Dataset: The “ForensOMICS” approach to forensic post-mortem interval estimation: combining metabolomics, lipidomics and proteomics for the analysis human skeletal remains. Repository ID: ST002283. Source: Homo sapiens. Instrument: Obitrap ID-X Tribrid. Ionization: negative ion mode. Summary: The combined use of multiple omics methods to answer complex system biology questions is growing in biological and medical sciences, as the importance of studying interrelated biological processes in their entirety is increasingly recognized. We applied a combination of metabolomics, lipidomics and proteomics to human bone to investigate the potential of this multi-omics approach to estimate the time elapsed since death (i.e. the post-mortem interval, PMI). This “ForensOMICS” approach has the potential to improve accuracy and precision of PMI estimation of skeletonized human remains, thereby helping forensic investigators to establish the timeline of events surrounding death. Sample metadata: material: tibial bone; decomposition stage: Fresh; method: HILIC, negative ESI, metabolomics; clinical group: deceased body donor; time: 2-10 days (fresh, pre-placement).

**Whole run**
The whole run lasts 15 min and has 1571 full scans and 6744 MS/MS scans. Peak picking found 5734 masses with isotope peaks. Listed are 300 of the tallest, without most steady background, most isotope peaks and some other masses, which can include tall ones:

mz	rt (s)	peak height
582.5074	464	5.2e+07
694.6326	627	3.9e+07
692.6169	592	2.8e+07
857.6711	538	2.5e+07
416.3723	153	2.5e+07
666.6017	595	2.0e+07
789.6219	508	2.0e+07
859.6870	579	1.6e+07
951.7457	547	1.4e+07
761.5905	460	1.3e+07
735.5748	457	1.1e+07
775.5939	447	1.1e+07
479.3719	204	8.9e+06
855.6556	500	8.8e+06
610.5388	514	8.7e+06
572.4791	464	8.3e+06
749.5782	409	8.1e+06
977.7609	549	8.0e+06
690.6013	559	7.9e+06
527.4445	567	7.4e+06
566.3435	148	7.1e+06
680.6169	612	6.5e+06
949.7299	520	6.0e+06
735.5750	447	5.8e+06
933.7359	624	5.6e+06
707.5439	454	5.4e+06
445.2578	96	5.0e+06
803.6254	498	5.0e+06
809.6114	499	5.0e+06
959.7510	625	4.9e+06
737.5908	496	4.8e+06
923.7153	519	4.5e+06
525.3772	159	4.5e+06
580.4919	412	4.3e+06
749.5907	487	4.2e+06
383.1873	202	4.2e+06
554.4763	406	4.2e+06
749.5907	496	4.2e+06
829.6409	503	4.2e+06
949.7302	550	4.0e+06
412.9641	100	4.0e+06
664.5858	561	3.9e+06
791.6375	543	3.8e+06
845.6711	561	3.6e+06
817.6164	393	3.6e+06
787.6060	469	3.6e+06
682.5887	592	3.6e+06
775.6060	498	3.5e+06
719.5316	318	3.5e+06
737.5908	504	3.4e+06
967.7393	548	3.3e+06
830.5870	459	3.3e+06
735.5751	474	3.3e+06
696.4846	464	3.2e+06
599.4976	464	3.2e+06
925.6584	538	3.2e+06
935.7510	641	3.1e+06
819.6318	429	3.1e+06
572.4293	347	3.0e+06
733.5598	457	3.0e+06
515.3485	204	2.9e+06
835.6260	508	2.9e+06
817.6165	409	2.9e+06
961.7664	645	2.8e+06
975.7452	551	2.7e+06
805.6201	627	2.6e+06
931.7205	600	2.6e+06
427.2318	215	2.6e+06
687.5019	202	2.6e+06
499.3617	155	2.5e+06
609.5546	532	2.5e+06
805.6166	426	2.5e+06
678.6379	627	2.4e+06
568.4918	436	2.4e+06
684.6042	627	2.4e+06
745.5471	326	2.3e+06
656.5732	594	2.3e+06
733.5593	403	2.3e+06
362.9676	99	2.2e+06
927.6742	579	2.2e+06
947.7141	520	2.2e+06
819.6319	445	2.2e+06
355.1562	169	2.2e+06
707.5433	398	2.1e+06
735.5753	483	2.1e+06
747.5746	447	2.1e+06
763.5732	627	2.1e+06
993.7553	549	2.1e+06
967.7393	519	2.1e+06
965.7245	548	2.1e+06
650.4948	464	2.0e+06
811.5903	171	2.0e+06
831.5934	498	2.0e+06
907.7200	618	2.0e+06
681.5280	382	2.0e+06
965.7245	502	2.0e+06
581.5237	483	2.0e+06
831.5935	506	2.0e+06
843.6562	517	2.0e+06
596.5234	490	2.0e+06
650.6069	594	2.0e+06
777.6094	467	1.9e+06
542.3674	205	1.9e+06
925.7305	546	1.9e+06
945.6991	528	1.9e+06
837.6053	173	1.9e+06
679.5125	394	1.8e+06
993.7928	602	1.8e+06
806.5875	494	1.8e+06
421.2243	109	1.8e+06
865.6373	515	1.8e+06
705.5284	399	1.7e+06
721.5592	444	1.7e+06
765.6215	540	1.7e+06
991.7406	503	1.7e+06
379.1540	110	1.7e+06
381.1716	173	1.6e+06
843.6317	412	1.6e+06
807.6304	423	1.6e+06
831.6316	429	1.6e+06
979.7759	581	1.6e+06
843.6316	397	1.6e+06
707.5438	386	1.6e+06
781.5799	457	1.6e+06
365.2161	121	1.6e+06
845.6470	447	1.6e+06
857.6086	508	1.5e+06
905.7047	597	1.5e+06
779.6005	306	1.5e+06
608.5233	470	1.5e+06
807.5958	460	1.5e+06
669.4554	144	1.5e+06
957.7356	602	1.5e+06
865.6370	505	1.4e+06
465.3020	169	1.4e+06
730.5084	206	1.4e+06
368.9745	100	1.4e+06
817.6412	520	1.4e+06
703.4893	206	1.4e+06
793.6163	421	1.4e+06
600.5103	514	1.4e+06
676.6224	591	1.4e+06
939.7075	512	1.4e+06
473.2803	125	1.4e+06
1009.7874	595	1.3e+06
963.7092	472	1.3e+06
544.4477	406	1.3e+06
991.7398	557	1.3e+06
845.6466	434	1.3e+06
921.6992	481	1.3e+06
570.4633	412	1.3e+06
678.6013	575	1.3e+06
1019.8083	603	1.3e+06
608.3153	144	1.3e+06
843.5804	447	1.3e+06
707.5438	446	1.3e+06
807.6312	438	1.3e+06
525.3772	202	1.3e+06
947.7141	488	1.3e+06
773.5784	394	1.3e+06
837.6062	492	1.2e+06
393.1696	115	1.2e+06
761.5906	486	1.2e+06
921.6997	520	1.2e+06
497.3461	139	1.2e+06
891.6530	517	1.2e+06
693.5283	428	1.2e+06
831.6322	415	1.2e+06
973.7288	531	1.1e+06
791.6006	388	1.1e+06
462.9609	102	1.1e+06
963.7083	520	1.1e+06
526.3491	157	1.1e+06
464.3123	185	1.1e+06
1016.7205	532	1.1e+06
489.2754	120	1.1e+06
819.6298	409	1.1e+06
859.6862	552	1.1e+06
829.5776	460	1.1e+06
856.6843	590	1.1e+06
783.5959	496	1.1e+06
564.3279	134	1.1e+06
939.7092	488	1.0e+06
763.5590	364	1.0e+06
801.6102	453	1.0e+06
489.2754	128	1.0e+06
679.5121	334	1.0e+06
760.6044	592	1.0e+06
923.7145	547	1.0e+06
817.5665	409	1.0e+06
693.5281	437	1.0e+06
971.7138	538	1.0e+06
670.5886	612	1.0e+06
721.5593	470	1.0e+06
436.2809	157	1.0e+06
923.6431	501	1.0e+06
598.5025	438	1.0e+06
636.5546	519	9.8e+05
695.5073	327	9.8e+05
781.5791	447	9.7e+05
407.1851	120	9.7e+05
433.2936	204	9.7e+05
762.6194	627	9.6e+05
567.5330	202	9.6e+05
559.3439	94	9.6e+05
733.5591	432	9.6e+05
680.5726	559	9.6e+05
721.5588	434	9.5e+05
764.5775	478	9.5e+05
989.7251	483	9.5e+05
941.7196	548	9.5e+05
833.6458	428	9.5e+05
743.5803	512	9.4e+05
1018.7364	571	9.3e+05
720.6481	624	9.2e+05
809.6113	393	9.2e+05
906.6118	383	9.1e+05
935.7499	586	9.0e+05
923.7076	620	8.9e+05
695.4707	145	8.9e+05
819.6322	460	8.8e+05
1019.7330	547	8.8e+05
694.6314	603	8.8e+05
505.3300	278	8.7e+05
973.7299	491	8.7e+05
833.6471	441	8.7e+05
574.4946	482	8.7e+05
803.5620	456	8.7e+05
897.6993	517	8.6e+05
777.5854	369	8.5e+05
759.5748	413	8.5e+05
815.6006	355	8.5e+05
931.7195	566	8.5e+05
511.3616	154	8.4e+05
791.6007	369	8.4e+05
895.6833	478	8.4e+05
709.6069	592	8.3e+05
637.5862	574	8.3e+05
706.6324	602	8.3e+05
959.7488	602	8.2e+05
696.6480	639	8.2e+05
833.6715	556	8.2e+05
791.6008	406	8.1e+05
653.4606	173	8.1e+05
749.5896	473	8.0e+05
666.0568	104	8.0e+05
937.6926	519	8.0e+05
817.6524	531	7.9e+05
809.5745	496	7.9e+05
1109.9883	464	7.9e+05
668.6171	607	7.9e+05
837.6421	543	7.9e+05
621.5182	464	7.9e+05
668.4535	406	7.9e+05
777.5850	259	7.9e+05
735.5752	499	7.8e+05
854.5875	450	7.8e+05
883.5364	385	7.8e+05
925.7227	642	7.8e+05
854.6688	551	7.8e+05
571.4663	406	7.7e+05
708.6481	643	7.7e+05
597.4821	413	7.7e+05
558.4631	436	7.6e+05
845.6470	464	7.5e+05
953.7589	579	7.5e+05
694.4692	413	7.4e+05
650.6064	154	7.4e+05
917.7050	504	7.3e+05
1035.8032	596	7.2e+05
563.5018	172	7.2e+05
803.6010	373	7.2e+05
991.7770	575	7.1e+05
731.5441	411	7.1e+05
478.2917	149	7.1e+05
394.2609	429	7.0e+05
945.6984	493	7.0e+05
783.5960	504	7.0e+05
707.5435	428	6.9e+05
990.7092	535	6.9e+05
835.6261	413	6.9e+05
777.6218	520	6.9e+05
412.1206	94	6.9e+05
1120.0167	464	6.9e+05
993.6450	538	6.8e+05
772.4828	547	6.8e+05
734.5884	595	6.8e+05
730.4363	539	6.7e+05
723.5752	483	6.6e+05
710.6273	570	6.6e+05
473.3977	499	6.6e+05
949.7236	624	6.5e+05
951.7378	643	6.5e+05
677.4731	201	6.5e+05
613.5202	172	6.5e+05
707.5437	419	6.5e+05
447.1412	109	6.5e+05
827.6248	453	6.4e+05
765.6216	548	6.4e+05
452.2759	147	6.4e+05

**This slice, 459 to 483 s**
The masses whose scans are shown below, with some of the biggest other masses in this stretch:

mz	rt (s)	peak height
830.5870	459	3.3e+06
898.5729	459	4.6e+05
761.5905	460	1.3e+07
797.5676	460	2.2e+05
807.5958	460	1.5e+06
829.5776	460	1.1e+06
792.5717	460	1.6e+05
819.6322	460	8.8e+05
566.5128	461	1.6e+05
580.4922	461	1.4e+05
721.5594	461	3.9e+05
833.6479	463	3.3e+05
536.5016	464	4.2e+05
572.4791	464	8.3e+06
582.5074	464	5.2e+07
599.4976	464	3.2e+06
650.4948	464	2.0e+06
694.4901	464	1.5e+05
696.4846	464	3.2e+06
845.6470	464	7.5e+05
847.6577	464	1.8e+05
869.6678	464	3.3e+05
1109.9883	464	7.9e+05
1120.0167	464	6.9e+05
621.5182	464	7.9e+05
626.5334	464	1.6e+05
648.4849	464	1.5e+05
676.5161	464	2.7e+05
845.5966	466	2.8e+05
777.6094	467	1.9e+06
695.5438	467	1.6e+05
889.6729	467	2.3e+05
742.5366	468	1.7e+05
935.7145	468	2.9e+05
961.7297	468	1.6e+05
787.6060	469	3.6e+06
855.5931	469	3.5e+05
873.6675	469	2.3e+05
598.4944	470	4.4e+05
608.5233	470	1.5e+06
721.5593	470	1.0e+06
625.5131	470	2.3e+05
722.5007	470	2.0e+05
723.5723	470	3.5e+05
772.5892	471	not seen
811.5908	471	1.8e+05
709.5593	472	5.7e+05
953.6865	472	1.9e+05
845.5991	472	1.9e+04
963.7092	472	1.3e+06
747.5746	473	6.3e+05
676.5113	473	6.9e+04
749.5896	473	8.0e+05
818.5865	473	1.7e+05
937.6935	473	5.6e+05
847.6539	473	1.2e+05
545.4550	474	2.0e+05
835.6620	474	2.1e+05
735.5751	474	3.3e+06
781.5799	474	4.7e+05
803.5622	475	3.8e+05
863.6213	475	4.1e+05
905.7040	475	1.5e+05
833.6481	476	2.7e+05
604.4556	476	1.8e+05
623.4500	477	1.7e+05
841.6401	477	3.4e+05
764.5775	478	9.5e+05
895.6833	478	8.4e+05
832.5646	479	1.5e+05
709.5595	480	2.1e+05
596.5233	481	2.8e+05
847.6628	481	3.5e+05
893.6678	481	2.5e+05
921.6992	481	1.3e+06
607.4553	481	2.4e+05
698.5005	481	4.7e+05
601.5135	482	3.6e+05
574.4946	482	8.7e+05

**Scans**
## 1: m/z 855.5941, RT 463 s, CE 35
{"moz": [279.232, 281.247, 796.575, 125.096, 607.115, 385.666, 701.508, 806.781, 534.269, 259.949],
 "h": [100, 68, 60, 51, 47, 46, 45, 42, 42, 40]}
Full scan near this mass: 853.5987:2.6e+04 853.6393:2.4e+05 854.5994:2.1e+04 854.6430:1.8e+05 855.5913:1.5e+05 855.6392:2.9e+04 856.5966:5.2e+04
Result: Ion formula C49H84NaO10-; adduct and structure open. This ion alone may not settle the call. Some main peaks are unassigned, so the spectrum may be mixed.

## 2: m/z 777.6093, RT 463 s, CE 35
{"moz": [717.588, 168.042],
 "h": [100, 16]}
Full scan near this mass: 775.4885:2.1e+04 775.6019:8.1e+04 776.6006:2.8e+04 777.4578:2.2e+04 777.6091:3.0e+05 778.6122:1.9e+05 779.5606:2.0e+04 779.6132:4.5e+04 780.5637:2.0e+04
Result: [M+HCOO]- of SM 36:0;O2, C41H85N2O6P.
Fragment ions:
717.588: C40H82N2O6P- (C2H4O2 lost)
168.042: C4H11NO4P-

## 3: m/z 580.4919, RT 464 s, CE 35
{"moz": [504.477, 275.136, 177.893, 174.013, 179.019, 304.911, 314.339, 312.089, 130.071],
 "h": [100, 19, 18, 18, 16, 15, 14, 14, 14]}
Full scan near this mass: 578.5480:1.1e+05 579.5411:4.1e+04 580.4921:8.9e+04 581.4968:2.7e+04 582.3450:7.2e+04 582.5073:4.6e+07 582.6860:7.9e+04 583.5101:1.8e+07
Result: Ion formula probably C35H66NO5-. A better scan would help confirm this.
Fragment ions:
504.477: C33H62NO2- (C2H4O3 lost)
314.339: C20H44NO-

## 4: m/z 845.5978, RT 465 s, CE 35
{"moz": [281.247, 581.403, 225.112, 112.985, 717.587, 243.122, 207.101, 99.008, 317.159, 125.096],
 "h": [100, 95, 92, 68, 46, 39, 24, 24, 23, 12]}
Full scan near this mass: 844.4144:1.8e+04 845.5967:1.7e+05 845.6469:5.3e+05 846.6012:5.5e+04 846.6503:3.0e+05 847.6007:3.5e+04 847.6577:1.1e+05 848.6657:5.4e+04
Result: Appears at about the same time as scan 2, and the two masses fit one molecule, C41H85N2O6P, as [M+HCOO]- there and [M+HCOO+HCOONa]- here. The ion is then C43H87N2NaO10P-.
Fragment ions:
125.096: C8H13O-
112.985: C2H2NaO4-

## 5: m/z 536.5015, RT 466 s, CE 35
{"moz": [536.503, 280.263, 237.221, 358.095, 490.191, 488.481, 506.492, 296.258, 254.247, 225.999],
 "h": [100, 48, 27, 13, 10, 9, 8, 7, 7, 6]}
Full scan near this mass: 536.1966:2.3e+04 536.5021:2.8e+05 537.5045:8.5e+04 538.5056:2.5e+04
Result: C34H67NO3, seen as [M-H]-: Cer 34:1;O2. Compound class: ceramide.
Fragment ions:
536.503: C34H66NO3- (precursor)
506.492: C33H64NO2- (CH2O lost)
488.481: C33H62NO- (CH4O2 lost)
296.258: C18H34NO2-
280.263: C18H34NO-
254.247: C16H32NO-
237.221: C16H29O-

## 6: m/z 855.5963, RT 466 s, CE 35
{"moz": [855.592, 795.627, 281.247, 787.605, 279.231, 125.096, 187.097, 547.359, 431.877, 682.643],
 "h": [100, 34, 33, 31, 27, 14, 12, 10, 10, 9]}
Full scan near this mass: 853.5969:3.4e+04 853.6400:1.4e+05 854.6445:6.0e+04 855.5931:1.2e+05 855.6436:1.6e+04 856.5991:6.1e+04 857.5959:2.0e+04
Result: Ion formula C49H84NaO10-; adduct and structure open. Class: Glycerolipids. This ion alone may not settle the call.
Fragment ions:
855.592: C49H84NaO10- (precursor)
187.097: C9H15O4-
125.096: C8H13O-

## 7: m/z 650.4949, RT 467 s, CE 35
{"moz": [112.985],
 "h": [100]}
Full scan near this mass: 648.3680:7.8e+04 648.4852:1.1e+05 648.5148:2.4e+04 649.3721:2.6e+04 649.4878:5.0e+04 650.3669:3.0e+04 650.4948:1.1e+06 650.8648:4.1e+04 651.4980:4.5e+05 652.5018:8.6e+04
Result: Appears at about the same time as scan 5, and together they fit one molecule, C34H67NO3, as [M-H]- there and [M+CF3COO]- here. A weak lead: Cer 34:1;O2, C34H67NO3, [M+CF3COO]-. This ion alone may not settle the call.
Fragment ions:
112.985: C2F3O2-

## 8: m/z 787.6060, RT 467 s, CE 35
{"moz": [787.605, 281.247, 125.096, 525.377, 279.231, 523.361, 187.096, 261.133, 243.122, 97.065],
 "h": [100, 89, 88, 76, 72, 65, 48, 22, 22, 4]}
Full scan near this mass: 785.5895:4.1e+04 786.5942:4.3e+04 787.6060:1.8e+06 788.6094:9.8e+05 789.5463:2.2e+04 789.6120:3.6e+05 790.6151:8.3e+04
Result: Ion formula probably C48H83O8-.
Fragment ions:
787.605: C48H83O8- (precursor)
525.377: C30H53O7-
523.361: C30H51O7-
281.247: C18H33O2-
279.231: C18H31O2-
261.133: C12H21O6-
243.122: C12H19O5-
187.096: C9H15O4-
125.096: C8H13O-
97.065: C6H9O-

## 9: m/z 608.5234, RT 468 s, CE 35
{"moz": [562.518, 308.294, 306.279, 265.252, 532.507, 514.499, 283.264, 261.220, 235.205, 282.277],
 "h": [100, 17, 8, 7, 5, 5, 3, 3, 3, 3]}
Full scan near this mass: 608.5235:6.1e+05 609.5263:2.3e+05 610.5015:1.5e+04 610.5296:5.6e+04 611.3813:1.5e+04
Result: Ion formula C37H70NO5-; adduct and structure open.
Fragment ions:
562.518: C36H68NO3- (CH2O2 lost)
532.507: C35H66NO2- (C2H4O3 lost)
514.499: C35H64NO- (C2H6O4 lost)
308.294: C20H38NO-
306.279: C20H36NO-
265.252: C18H33O-

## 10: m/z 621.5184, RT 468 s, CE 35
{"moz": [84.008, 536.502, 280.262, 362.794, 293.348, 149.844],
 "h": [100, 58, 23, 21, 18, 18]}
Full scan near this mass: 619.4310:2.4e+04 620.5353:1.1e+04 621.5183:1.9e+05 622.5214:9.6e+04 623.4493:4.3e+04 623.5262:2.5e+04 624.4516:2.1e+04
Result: Tentative formulas, best first: C37H69N2O5- 0.22.

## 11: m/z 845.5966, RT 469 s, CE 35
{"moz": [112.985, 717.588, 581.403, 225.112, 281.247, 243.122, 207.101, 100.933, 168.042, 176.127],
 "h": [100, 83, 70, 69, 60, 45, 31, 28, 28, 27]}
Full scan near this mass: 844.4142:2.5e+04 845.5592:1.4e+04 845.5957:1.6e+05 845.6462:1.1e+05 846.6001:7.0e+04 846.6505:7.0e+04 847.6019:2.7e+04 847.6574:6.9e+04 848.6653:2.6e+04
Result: Comes out with scan 2, and together they fit one molecule, C41H85N2O6P, as [M+HCOO]- there and [M+HCOO+HCOONa]- here. So this ion is probably C43H87N2NaO10P-.
Fragment ions:
176.127: C8H18NO3-
112.985: C2H2NaO4-

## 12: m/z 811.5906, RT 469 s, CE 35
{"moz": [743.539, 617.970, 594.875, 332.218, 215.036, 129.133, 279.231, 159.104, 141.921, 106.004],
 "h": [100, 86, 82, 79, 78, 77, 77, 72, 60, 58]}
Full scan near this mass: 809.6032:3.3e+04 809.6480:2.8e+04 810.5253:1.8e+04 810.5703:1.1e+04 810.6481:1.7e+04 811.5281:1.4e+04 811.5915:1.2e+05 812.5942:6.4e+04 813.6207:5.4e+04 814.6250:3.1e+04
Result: Ion formula probably C43H85N2NaO8P-. This ion alone may not settle the call.
Fragment ions:
332.218: C18H31NNaO3-

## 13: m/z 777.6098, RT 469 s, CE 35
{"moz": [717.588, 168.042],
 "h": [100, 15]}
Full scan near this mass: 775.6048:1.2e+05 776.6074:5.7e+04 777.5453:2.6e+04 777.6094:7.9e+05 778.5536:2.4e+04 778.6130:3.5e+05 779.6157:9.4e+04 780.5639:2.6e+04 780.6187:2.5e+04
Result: [M+HCOO]- of SM 36:0;O2, C41H85N2O6P.
Fragment ions:
717.588: C40H82N2O6P- (C2H4O2 lost)
168.042: C4H11NO4P-

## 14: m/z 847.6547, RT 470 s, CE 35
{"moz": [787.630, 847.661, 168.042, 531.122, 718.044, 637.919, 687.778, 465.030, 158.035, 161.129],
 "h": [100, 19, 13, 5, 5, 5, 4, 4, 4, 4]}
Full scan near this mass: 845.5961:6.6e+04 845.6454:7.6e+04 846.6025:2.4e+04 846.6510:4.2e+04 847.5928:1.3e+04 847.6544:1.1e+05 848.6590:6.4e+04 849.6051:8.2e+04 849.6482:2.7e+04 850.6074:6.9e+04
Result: Likely the lipid SM 40:1;O3 (C45H91N2O7P, [M+HCOO]-). A better scan would help confirm this.
Fragment ions:
847.661: C46H92N2O9P- (precursor)
787.630: C44H88N2O7P- (C2H4O2 lost)
168.042: C4H11NO4P-

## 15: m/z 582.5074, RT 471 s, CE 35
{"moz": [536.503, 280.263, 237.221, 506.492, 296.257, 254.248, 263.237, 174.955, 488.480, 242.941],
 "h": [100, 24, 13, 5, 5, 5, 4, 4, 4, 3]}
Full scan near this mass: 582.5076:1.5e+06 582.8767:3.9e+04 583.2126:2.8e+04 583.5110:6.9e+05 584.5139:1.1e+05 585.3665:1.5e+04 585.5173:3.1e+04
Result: Appears at about the same time as scan 5, and the two masses fit one molecule, C34H67NO3, as [M-H]- there and [M+HCOO]- here. So this ion is probably C35H68NO5-.
Fragment ions:
536.503: C34H66NO3- (CH2O2 lost)
506.492: C33H64NO2- (C2H4O3 lost)
488.480: C33H62NO- (C2H6O4 lost)
296.257: C18H34NO2-
280.263: C18H34NO-
263.237: C18H31O-
254.248: C16H32NO-
237.221: C16H29O-

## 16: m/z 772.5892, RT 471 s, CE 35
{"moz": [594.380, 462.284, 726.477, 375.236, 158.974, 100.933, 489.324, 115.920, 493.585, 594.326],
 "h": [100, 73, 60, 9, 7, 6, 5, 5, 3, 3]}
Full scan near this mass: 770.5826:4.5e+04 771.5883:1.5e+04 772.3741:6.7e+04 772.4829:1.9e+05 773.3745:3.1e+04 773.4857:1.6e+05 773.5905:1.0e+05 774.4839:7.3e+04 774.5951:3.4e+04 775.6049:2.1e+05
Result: Ion formula C43H82NO10-; adduct and structure open. Some main peaks are unassigned, so the spectrum may be mixed.

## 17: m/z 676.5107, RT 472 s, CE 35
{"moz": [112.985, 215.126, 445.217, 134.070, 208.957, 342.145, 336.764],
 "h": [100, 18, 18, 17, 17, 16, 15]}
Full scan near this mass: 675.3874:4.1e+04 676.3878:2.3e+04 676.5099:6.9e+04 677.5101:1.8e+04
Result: Ion formula probably C38H71NNaO7-. This ion alone may not settle the call.
Fragment ions:
215.126: C9H20NaO4-
112.985: C2H2NaO4-

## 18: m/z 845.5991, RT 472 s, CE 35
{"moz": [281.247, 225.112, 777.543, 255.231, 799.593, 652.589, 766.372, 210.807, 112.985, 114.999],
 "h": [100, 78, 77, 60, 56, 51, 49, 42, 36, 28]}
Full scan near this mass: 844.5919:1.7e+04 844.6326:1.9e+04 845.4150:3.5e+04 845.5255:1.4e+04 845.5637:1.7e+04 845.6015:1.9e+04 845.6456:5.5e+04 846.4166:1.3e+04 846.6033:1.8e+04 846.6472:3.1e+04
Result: Ion formula probably C43H87N2NaO10P-. This ion alone may not settle the call. The spectrum may be mixed.
Fragment ions:
799.593: C42H85N2NaO8P- (CH2O2 lost)
255.231: C16H31O2-
112.985: C2H2NaO4-

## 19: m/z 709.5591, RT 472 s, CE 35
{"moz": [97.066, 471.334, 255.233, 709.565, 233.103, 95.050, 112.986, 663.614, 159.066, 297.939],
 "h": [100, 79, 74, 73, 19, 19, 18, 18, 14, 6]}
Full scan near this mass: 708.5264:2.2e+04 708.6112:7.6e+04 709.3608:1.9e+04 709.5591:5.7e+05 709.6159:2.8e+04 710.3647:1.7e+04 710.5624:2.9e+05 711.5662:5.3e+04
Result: Ion formula probably C42H77O8-.
Fragment ions:
709.565: C42H77O8- (precursor)
471.334: C26H47O7-
255.233: C16H31O2-
233.103: C10H17O6-
159.066: C7H11O4-
97.066: C6H9O-
95.050: C6H7O-

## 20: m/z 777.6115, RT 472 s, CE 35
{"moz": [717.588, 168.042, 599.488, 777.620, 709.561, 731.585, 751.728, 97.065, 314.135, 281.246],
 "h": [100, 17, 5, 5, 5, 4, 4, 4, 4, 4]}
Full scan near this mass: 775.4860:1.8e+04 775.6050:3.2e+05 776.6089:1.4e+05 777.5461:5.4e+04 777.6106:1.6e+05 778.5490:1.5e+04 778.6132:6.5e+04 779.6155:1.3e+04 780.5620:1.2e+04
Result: Fragments are those of a sphingomyelin. Mass fits SM 36:0;O2, C41H85N2O6P, as [M+HCOO]-.
Fragment ions:
717.588: C40H82N2O6P- (C2H4O2 lost)
709.561: C41H78N2O5P-
168.042: C4H11NO4P-

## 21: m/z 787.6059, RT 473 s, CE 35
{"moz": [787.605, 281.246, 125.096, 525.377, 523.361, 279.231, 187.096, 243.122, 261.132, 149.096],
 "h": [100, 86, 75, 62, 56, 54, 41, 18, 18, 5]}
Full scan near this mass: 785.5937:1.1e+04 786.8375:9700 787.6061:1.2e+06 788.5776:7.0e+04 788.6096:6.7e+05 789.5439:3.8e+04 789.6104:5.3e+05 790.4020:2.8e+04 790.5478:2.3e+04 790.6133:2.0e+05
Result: Ion formula probably C48H83O8-.
Fragment ions:
787.605: C48H83O8- (precursor)
525.377: C30H53O7-
523.361: C30H51O7-
281.246: C18H33O2-
279.231: C18H31O2-
261.132: C12H21O6-
243.122: C12H19O5-
187.096: C9H15O4-
149.096: C10H13O-
125.096: C8H13O-

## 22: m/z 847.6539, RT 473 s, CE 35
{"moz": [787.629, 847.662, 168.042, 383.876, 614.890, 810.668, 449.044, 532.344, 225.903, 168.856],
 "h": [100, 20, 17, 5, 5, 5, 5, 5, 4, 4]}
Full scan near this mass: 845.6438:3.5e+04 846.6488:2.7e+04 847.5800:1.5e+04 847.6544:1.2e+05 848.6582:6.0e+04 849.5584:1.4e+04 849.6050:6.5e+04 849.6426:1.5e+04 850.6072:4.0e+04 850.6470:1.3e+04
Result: Likely the lipid SM 40:1;O3 (C45H91N2O7P, [M+HCOO]-). A better scan would help confirm this.
Fragment ions:
787.629: C44H88N2O7P- (C2H4O2 lost)
168.042: C4H11NO4P-

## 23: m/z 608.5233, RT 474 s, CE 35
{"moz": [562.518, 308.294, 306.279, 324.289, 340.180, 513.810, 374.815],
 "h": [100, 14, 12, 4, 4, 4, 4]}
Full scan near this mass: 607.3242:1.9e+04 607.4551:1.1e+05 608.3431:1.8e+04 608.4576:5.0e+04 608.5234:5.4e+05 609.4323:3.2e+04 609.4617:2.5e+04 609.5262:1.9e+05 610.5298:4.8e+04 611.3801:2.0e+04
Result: Ion formula C37H70NO5-; adduct and structure open.
Fragment ions:
562.518: C36H68NO3- (CH2O2 lost)
324.289: C20H38NO2-
308.294: C20H38NO-
306.279: C20H36NO-

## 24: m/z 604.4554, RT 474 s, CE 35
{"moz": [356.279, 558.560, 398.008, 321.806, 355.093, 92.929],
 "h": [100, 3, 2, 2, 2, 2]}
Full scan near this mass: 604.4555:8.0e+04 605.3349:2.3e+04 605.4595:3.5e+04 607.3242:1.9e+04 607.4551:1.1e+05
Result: Tentative formulas, best first: C36H62NO6- 0.39.

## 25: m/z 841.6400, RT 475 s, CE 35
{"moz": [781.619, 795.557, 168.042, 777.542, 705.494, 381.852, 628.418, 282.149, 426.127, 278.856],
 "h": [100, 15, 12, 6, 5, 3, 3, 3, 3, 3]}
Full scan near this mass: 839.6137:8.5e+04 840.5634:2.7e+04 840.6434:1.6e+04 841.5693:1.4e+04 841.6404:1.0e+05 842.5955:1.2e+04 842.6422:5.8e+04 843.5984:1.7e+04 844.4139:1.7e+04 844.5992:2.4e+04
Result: Ion formula C47H90N2O8P-; adduct and structure open.
Fragment ions:
781.619: C45H86N2O6P- (C2H4O2 lost)
168.042: C4H11NO4P-

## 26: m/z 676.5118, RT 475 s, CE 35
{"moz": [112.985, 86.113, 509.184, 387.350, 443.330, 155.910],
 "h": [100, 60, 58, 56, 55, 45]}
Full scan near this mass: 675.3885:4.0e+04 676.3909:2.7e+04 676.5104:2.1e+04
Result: Ion formula C38H71NNaO7-; adduct and structure open. This ion alone may not settle the call.
Fragment ions:
443.330: C23H48NaO6-
112.985: C2H2NaO4-

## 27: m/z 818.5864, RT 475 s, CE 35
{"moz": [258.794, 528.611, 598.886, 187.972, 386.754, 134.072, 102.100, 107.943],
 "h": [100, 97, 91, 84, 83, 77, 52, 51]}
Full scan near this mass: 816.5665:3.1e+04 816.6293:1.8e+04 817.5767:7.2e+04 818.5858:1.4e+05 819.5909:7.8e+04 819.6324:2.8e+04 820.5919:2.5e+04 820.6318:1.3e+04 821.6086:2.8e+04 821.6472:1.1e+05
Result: Ion formula probably C44H85NO10P-. Some main peaks are unassigned, so the spectrum may be mixed.

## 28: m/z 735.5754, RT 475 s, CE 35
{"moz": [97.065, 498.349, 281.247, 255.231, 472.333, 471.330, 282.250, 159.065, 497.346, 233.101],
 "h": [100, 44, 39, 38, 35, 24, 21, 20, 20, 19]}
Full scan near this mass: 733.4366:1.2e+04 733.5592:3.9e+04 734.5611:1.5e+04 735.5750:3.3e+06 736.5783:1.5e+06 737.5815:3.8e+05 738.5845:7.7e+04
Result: Ion formula probably C44H79O8-.
Fragment ions:
497.346: C28H49O7-
471.330: C26H47O7-
281.247: C18H33O2-
255.231: C16H31O2-
233.101: C10H17O6-
159.065: C7H11O4-
97.065: C6H9O-

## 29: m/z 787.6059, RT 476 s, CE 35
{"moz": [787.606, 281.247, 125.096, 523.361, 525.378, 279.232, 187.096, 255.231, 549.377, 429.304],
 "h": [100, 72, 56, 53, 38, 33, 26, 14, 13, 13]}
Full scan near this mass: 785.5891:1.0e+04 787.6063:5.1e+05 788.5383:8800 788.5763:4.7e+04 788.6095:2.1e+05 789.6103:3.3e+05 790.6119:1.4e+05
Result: Ion formula probably C48H83O8-.
Fragment ions:
787.606: C48H83O8- (precursor)
549.377: C32H53O7-
525.378: C30H53O7-
523.361: C30H51O7-
281.247: C18H33O2-
279.232: C18H31O2-
255.231: C16H31O2-
187.096: C9H15O4-
125.096: C8H13O-

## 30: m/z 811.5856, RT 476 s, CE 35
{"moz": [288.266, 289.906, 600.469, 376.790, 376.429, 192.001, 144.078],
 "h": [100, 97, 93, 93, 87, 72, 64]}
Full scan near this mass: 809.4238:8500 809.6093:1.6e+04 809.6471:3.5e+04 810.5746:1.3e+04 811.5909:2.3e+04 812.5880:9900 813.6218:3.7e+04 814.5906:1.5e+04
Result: Ion formula probably C43H85N2NaO8P-. This ion alone may not settle the call.
Fragment ions:
144.078: C8H11NNa-

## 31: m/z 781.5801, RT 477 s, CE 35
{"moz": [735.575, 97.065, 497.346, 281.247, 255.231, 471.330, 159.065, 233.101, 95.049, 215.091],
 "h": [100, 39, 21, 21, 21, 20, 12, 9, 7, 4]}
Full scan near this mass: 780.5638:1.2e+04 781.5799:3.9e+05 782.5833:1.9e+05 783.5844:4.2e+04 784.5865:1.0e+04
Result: Ion formula C45H81O10-; adduct and structure open. Class: Glycerolipids.
Fragment ions:
735.575: C44H79O8- (CH2O2 lost)
497.346: C28H49O7-
471.330: C26H47O7-
281.247: C18H33O2-
255.231: C16H31O2-
233.101: C10H17O6-
215.091: C10H15O5-
159.065: C7H11O4-
97.065: C6H9O-
95.049: C6H7O-

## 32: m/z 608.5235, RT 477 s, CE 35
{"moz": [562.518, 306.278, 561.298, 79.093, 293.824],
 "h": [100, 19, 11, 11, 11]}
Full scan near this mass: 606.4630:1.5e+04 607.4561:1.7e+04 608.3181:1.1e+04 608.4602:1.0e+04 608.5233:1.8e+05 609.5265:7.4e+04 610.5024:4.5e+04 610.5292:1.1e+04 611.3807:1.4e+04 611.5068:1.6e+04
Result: Ion formula C37H70NO5-; adduct and structure open. Class: Sphingolipids.
Fragment ions:
562.518: C36H68NO3- (CH2O2 lost)
306.278: C20H36NO-

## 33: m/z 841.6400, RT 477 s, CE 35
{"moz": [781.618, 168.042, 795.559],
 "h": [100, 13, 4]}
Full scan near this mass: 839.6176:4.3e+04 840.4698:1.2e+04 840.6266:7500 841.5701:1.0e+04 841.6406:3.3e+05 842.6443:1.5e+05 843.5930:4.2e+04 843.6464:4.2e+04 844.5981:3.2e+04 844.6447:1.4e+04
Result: Ion formula C47H90N2O8P-; adduct and structure open.
Fragment ions:
781.618: C45H86N2O6P- (C2H4O2 lost)
168.042: C4H11NO4P-

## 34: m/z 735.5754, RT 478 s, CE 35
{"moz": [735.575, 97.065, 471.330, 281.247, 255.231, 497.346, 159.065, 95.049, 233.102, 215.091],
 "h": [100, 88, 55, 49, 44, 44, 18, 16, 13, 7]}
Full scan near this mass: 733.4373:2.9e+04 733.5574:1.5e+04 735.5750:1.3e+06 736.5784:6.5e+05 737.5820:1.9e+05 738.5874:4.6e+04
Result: Ion formula probably C44H79O8-.
Fragment ions:
735.575: C44H79O8- (precursor)
497.346: C28H49O7-
471.330: C26H47O7-
281.247: C18H33O2-
255.231: C16H31O2-
233.102: C10H17O6-
215.091: C10H15O5-
159.065: C7H11O4-
97.065: C6H9O-
95.049: C6H7O-

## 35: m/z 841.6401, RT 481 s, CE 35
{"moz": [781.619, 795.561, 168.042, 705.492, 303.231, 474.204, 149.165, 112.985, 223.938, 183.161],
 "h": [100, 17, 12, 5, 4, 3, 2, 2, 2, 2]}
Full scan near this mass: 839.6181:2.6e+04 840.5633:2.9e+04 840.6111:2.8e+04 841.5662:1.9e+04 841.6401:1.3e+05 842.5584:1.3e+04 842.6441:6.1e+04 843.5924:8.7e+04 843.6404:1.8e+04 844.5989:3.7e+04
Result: Ion formula C47H90N2O8P-; adduct and structure open.
Fragment ions:
781.619: C45H86N2O6P- (C2H4O2 lost)
168.042: C4H11NO4P-

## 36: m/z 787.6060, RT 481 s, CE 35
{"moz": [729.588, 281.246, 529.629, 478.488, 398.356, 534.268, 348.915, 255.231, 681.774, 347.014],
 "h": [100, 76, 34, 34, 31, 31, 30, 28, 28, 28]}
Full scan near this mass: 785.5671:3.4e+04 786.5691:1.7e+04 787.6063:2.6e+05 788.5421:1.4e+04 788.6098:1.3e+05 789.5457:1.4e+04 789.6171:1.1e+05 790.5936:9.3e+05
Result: Ion formula C48H83O8-; adduct and structure open. A better scan would help confirm this. Some main peaks are unassigned, so the spectrum may be mixed.

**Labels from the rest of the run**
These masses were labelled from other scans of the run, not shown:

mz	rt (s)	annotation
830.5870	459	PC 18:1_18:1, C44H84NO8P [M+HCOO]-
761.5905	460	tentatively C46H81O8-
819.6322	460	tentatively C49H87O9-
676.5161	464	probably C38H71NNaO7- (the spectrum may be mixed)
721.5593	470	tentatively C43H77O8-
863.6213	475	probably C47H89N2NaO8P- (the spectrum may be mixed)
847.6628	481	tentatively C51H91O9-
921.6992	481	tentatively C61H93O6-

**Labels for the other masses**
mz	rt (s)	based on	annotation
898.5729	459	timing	probably [M+HCOO+HCOONa]- of the molecule that gives 830.5870 (PC 18:1_18:1)
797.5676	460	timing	probably [M+Cl]- of the molecule that gives 761.5905 (tentatively C46H82O8)
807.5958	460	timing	probably [M+HCOO]- of the molecule that gives 761.5905 (tentatively C46H82O8)
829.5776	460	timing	probably [M-H+HCOONa]- of the molecule that gives 761.5905 (tentatively C46H82O8)
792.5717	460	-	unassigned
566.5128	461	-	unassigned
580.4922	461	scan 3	tentatively C35H66NO5-
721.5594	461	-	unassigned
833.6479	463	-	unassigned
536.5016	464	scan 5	putatively Cer 34:1;O2, C34H67NO3 [M-H]-
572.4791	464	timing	probably [M+Cl]- of the molecule that gives 536.5016 (putatively Cer 34:1;O2)
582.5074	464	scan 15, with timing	probably [M+HCOO]- of the molecule that gives 536.5016 (putatively Cer 34:1;O2)
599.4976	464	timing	probably [M+NO3]- of the molecule that gives 536.5016 (putatively Cer 34:1;O2)
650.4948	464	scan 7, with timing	probably [M+CF3COO]- of the molecule that gives 536.5016 (putatively Cer 34:1;O2)
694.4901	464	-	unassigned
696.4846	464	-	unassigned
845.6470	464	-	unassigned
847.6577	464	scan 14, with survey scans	probably an isotope peak of 845.6470, and not the ion that its scan alone suggests
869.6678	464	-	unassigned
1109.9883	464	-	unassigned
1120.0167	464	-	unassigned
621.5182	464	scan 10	unassigned
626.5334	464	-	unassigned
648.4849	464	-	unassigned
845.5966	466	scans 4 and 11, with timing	probably [M+HCOO+HCOONa]- of the molecule that gives 777.6094 (SM 36:0;O2)
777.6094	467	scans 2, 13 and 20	SM 36:0;O2, C41H85N2O6P [M+HCOO]-
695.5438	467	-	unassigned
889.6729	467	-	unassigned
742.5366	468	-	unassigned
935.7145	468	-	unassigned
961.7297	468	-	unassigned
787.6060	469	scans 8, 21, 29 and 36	tentatively C48H83O8-
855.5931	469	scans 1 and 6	probably C49H84NaO10- (the spectrum may be mixed)
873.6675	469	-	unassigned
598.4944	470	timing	probably [M+Cl]- of the molecule that gives 608.5233 (C36H69NO3)
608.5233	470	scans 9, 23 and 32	C37H70NO5-, which with 598.4944 and 625.5131 fits [M+HCOO]- of C36H69NO3
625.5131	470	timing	probably [M+NO3]- of the molecule that gives 608.5233 (C36H69NO3)
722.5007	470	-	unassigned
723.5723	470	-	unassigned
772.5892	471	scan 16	probably C43H82NO10- (the spectrum may be mixed) (not in the survey scan, so doubtful)
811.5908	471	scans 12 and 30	tentatively C43H85N2NaO8P-
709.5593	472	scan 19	tentatively C42H77O8-
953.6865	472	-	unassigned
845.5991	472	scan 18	tentatively C43H87N2NaO10P- (the spectrum may be mixed)
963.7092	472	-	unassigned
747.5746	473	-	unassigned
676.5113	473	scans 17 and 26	tentatively C38H71NNaO7-
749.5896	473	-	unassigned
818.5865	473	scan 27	tentatively C44H85NO10P- (the spectrum may be mixed)
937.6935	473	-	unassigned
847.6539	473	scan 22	likely SM 40:1;O3, C45H91N2O7P [M+HCOO]-
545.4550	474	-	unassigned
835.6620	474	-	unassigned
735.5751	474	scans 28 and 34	tentatively C44H79O8-
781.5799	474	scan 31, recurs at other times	C45H81O10- (perhaps background, or a peak's tail)
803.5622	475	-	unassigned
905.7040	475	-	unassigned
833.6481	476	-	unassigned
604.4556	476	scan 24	unassigned
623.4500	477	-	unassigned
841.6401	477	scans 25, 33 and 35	C47H90N2O8P-
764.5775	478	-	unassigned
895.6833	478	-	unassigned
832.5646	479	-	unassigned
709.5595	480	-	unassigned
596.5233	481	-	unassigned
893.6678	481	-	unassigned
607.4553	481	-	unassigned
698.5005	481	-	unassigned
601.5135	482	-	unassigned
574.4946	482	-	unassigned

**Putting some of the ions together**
- At 459 s, 2 masses probably come from one molecule, PC 18:1_18:1 (C44H84NO8P): 830.5870 [M+HCOO]- and 898.5729 [M+HCOO+HCOONa]-.
- At 460 s, 4 masses probably come from one molecule, C46H82O8: 761.5905 [M-H]-, 807.5958 [M+HCOO]-, 797.5676 [M+Cl]- and 829.5776 [M-H+HCOONa]-.
- At 464 s, 5 masses probably come from one molecule, putatively Cer 34:1;O2 (C34H67NO3): 536.5016 [M-H]-, 582.5074 [M+HCOO]-, 572.4791 [M+Cl]-, 599.4976 [M+NO3]- and 650.4948 [M+CF3COO]-.
- At 467 s, 2 masses probably come from one molecule, SM 36:0;O2 (C41H85N2O6P): 777.6094 [M+HCOO]- and 845.5966 [M+HCOO+HCOONa]-.
- At 470 s, 3 masses probably come from one molecule, C36H69NO3: 608.5233 [M+HCOO]-, 598.4944 [M+Cl]- and 625.5131 [M+NO3]-.